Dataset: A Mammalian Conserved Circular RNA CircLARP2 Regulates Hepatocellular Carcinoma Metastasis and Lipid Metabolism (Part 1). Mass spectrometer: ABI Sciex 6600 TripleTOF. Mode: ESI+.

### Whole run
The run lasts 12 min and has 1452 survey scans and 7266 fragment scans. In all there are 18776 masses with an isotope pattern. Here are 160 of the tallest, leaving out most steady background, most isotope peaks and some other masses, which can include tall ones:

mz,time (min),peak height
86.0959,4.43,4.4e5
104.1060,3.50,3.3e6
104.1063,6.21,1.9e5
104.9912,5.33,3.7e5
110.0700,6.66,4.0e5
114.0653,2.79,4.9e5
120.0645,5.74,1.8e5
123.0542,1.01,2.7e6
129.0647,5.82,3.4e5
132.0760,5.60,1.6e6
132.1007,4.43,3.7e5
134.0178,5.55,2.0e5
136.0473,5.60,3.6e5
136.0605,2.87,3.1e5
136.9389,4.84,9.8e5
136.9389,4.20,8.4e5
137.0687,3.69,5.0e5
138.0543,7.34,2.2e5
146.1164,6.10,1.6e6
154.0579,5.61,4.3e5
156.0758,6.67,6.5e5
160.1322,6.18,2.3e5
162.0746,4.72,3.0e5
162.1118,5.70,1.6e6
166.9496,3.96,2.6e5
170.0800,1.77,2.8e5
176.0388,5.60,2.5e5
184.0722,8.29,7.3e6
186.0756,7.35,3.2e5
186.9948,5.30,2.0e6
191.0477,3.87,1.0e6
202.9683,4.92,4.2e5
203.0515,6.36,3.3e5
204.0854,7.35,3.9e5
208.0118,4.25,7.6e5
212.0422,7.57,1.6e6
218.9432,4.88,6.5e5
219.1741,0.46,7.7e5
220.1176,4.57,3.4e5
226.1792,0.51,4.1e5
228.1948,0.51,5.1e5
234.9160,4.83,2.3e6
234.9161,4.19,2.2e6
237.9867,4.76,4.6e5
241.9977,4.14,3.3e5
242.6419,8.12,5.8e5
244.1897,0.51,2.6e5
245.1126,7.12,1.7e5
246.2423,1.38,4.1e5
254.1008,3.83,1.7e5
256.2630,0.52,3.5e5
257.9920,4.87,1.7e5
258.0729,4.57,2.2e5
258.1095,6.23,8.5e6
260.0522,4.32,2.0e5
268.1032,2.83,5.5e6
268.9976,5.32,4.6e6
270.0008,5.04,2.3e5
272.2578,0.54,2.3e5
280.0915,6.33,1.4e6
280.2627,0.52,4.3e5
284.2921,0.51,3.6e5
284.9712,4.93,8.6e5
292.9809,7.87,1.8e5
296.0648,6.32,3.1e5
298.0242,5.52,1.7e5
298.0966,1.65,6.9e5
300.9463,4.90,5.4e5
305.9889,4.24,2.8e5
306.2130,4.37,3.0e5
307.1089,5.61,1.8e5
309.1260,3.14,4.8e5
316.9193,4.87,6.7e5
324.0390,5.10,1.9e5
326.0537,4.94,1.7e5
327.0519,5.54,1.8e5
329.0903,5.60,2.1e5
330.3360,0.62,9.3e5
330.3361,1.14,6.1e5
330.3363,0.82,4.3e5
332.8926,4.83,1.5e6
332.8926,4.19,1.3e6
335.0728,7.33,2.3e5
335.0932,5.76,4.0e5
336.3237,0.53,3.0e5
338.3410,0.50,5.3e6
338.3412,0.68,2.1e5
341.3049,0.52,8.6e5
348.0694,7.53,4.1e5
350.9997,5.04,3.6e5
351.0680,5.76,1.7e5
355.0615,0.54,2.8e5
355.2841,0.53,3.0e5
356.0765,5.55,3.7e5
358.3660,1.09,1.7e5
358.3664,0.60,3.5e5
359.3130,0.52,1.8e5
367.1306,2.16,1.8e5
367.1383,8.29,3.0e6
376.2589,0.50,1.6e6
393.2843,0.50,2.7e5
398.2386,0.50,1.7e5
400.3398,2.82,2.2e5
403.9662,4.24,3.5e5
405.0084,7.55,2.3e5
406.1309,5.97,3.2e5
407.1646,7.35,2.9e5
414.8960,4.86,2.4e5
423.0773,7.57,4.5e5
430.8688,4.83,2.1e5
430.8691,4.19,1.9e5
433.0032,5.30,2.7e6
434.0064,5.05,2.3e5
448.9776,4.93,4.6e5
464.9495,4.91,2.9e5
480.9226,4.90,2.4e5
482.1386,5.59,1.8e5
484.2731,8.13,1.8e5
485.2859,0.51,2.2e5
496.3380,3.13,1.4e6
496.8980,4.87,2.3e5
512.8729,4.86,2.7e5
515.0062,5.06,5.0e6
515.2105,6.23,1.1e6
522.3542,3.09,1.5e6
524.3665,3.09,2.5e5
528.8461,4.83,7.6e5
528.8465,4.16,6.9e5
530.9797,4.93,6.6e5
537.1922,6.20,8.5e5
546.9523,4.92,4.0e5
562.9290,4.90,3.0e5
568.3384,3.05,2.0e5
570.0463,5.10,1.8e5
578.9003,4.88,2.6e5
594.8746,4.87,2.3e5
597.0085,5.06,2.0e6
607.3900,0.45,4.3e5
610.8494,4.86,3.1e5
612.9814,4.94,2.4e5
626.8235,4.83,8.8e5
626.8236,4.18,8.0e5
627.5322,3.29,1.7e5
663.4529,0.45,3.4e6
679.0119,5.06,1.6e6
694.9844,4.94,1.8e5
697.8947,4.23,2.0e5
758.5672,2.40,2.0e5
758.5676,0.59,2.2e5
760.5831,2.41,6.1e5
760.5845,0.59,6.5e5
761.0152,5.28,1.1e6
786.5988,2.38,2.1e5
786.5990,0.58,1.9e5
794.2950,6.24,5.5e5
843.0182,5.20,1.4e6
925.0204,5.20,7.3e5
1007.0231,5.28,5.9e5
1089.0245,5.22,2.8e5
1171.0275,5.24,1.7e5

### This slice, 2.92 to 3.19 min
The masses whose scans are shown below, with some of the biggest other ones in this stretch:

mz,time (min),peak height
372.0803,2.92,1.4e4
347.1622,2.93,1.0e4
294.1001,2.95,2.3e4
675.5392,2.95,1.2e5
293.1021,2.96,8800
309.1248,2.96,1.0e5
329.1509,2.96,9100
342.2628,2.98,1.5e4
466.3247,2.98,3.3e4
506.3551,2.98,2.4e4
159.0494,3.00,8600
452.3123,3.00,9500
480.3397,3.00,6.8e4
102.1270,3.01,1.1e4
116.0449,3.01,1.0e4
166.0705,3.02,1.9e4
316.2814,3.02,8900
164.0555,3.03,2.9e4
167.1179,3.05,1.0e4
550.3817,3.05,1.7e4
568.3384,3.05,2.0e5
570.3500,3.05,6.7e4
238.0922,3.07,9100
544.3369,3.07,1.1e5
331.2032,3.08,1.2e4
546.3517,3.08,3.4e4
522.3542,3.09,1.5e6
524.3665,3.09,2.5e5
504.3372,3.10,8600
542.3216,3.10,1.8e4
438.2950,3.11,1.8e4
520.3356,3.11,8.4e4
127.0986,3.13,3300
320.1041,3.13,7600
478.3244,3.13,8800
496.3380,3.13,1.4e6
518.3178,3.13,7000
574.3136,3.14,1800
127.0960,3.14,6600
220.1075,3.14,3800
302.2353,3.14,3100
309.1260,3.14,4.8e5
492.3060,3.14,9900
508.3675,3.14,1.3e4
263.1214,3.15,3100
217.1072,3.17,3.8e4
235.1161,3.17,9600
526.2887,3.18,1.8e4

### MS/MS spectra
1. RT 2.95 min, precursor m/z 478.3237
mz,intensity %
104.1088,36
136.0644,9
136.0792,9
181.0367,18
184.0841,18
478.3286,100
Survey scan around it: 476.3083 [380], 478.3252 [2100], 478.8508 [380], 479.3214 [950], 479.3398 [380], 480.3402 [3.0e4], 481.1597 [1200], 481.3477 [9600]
Composition C24H49NO6P+; not identified further. A better scan would help confirm this.

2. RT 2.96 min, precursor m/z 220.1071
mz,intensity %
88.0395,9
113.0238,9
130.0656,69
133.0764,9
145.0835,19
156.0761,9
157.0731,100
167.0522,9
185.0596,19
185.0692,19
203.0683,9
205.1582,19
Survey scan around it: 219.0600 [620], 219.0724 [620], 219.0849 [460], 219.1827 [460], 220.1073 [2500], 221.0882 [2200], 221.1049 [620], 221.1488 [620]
Neutral losses: H2O + NH3 to 185.0692. Best ion formula, uncertain: C11H14N3O2+. This spectrum alone may not be enough to confirm it.

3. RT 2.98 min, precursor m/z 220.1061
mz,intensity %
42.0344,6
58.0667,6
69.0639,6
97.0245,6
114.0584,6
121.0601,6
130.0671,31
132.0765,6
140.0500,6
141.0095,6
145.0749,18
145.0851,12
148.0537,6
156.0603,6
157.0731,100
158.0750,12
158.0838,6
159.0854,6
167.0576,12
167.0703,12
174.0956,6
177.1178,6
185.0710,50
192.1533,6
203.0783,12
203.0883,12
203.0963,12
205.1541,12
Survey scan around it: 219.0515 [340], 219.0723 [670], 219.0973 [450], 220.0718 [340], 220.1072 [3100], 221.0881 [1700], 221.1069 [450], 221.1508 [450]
Neutral losses: C2H5NO2 to 145.0749. Best ion formula, uncertain: C11H14N3O2+. This spectrum alone may not be enough to confirm it. Much of the strong signal is not assigned to this ion.

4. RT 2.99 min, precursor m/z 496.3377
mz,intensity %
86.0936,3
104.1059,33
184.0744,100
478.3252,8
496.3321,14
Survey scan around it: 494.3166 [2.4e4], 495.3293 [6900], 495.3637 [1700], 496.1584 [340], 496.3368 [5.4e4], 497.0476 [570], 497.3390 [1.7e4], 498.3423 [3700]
Assigned product ions: 478.3252 C24H49NO6P+, 104.1059 C5H14NO+. LPC 16:0, C24H50NO7P, [M+H]+; lysophosphatidylcholine by its class-specific fragments.

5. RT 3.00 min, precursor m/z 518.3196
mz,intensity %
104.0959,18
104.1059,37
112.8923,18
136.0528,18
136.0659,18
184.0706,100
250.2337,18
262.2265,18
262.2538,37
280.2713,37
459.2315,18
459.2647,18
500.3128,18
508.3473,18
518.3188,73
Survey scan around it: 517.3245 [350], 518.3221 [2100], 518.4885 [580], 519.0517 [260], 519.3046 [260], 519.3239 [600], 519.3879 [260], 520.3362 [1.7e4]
Appears at about the same time as scan 4, and together they fit one molecule, C24H50NO7P, as [M+H]+ there and [M+Na]+ here. Without that clue: Neutral losses: H2O to 500.3128. Best ion formula, uncertain: C26H49NO7P+. A better scan would help confirm this.

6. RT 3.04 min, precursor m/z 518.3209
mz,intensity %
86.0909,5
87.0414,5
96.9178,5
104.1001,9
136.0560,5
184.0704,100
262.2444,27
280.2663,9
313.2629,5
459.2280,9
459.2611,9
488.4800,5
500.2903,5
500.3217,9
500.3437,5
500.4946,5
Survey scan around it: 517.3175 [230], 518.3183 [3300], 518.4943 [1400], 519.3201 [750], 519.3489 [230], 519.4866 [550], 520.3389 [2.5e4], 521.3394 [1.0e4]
Comes out with scan 4, and the two masses fit one molecule, C24H50NO7P, as [M+H]+ there and [M+Na]+ here. That would make the ion C24H50NNaO7P+.

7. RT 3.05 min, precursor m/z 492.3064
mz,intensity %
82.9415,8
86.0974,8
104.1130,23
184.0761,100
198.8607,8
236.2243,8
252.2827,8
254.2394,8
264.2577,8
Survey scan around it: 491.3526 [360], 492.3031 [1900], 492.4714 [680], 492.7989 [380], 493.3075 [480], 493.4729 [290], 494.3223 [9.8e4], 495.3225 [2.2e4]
Peaks explained: 184.0761 C12H10NO+, 86.0974 C5H12N+. Likely the lipid LPC 16:2 (C24H46NO7P, [M+H]+). Confidence 0.72.

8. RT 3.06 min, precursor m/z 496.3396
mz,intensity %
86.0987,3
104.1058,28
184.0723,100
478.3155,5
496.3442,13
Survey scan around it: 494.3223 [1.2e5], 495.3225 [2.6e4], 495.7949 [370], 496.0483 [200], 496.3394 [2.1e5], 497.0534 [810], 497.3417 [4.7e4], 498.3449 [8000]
lysophosphatidylcholine; LPC 16:0; C24H50NO7P; [M+H]+.

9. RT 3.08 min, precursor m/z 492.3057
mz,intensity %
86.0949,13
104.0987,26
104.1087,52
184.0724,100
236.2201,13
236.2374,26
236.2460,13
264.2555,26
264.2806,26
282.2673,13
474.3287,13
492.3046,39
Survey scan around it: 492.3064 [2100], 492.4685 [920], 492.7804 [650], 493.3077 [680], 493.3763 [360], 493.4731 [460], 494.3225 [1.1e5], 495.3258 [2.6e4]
Fragments: 236.2374 C16H30N+, 184.0724 C5H15NO4P+, 86.0949 C5H12N+. Likely the lipid LPC 16:2 (C24H46NO7P, [M+H]+). Confidence 0.72. The spectrum may be mixed.

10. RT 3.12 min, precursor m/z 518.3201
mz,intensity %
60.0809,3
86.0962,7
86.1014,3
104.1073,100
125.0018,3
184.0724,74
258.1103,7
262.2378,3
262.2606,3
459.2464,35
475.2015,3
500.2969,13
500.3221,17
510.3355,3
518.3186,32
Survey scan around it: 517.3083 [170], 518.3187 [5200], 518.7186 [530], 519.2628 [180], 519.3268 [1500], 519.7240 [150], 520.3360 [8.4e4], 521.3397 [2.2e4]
Elutes with scan 4, and together they fit one molecule, C24H50NO7P, as [M+H]+ there and [M+Na]+ here. Without that clue: Neutral losses: C3H9N to 459.2464. Assigned product ions: 459.2464 C23H40O7P+, 184.0724 C5H15NO4P+, 104.1073 C5H14NO+, 86.0962 C5H12N+. Likely formula C26H48NO7P ([M+H]+, ion C26H49NO7P+). Confidence 0.86. Likely class: Glycerophospholipids.

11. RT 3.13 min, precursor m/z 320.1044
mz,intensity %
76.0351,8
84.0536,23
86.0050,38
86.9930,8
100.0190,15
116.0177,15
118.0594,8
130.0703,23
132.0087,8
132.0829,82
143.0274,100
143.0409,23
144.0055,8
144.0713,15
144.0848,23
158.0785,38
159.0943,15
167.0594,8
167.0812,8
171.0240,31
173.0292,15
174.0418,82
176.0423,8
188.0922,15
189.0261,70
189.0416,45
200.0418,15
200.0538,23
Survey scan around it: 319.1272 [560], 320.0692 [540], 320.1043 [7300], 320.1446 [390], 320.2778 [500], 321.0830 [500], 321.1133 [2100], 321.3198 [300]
Likely formula C15H17N3O3S ([M+H]+, ion C15H18N3O3S+). A better scan would help confirm this. Confidence 0.78.
Candidates for C15H17N3O3S [M+H]+, with the chance of each: O=C(O)CNC(=O)C1CSC(Cc2c[nH]c3ccccc23)N1 (in silico) 0.18 | something else 0.82

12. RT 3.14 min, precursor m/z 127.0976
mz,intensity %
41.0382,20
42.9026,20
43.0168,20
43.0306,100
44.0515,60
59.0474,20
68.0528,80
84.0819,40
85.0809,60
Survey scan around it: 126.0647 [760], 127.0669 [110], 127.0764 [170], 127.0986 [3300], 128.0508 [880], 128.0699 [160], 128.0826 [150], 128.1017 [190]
Composition C5H11N4+; not identified further. A better scan would help confirm this. Much of the strong signal is not assigned to this ion.

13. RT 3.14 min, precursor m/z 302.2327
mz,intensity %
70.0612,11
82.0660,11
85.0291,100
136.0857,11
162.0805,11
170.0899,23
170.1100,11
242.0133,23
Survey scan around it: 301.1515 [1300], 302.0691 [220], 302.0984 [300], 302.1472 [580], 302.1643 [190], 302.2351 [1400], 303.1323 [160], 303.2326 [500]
Tentatively the lipid CAR 9:0 (C16H31NO4, [M+H]+). A better scan would help confirm this. Confidence 0.67. The spectrum may be mixed.

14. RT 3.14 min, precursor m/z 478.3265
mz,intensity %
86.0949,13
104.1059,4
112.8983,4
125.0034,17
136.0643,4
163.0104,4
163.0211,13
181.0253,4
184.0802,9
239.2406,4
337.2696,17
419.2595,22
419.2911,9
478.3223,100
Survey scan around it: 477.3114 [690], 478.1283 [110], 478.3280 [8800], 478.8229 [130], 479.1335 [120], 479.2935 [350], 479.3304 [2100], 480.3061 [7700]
Fragments with one fitting formula: 104.1059 C5H14NO+, 86.0949 C5H12N+. Often a marker: 104.1059 (choline), 86.0949 (leucine or isoleucine immonium); isomers are possible. No confident formula. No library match.

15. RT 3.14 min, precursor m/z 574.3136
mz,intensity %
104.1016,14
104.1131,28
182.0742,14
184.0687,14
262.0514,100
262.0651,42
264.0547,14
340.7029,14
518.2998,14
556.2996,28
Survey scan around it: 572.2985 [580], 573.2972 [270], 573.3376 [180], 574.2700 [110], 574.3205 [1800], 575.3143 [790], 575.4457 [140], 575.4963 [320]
Ranked ion formulas (unconfirmed): C27H48N3O8S+, score 0.12. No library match.

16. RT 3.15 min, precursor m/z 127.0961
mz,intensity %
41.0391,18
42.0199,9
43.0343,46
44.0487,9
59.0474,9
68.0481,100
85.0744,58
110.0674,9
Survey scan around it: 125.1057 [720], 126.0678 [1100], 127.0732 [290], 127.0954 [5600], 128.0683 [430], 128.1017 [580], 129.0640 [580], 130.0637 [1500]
Fragments with one fitting formula: 85.0744 C4H9N2+, 44.0487 C2H6N+. No confident formula. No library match.

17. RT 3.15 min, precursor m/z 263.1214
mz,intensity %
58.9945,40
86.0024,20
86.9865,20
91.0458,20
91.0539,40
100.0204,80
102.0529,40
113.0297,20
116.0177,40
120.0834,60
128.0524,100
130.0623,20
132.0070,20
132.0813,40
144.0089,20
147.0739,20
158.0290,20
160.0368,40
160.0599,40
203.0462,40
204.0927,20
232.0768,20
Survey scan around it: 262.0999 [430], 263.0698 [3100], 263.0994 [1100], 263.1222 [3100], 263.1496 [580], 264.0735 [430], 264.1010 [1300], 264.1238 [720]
Fragments with one fitting formula: 132.0813 C9H10N+. Ranked ion formulas (unconfirmed): C14H19N2OS+, score 0.30. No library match. The spectrum may be mixed.

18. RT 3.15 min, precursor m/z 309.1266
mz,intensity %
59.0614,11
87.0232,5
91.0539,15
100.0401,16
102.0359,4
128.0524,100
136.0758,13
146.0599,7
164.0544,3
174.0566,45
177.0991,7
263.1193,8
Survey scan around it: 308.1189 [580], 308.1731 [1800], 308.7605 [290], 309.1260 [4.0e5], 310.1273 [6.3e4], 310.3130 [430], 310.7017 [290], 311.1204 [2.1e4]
Likely benzylpenilloic acid, CC1(C)SC(CNC(=O)Cc2ccccc2)NC1C(=O)O (C15H20N2O3S, [M+H]+). Confidence 0.78. Likely class: Carboxylic acids and derivatives.
Candidates for C15H20N2O3S [M+H]+, with the chance of each: benzylpenilloic acid, CC1(C)SC(CNC(=O)Cc2ccccc2)NC1C(=O)O 0.78 | something else 0.22

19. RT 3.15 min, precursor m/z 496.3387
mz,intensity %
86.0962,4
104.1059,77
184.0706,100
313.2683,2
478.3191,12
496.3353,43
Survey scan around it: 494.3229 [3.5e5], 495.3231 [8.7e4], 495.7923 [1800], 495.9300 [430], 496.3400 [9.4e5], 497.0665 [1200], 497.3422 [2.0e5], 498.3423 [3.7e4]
Composition C24H51NO7P+; not identified further. May be an in-source fragment.

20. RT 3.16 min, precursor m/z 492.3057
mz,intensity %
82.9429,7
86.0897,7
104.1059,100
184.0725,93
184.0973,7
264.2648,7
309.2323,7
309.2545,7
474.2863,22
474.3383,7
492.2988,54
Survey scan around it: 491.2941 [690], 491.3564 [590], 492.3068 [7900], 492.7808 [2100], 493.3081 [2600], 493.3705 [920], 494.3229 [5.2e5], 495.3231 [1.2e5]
Assigned ions: 184.0973 C9H14NO3+, 184.0725 C5H15NO4P+, 104.1059 C5H14NO+. [M+H]+ of LPC 16:2, C24H46NO7P (rule-based lipid annotation).

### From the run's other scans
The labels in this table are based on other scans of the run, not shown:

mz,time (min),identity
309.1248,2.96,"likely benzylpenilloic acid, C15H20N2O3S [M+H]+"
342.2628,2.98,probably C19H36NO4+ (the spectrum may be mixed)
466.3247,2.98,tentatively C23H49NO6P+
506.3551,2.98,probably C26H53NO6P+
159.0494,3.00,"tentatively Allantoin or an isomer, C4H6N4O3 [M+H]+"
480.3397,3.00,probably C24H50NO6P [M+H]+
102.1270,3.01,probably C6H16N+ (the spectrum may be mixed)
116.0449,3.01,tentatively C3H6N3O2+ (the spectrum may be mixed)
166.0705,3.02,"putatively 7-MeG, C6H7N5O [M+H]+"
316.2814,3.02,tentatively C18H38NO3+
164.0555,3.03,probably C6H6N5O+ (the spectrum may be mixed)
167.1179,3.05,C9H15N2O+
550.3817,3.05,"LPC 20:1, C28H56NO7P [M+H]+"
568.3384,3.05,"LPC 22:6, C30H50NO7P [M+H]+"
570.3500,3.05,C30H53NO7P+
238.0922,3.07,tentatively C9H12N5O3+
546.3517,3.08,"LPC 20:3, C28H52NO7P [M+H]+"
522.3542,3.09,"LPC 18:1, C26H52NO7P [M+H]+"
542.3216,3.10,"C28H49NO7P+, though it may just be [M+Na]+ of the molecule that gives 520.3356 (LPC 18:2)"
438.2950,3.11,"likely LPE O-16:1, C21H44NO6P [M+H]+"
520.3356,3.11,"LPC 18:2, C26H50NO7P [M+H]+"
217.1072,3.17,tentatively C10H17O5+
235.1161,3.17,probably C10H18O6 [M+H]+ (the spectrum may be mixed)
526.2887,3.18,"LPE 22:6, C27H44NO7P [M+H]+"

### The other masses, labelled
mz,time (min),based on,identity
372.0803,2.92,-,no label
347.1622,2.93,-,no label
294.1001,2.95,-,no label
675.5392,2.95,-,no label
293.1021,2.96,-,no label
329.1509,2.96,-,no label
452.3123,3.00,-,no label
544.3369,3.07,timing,probably [M+Na]+ of the molecule that gives 522.3542 (LPC 18:1)
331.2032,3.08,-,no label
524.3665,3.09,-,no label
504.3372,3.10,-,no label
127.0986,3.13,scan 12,probably C5H11N4+ (the spectrum may be mixed)
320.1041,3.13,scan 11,probably C15H17N3O3S [M+H]+
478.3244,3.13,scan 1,probably C24H49NO6P+
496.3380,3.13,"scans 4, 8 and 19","LPC 16:0, C24H50NO7P [M+H]+"
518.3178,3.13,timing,probably [M+Na]+ of the molecule that gives 496.3380 (LPC 16:0)
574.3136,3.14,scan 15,no label
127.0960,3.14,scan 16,no label
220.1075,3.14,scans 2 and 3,tentatively C11H14N3O2+
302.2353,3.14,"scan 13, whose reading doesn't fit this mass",no label
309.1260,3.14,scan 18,"likely benzylpenilloic acid, C15H20N2O3S [M+H]+"
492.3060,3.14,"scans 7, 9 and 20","likely LPC 16:2, C24H46NO7P [M+H]+"
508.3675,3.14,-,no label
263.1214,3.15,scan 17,no label

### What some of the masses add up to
- At 3.09 min, 2 masses probably come from one molecule, LPC 18:1 (C26H52NO7P): 522.3542 [M+H]+ and 544.3369 [M+Na]+.
- At 3.13 min, 2 masses probably come from one molecule, LPC 16:0 (C24H50NO7P): 496.3380 [M+H]+ and 518.3178 [M+Na]+.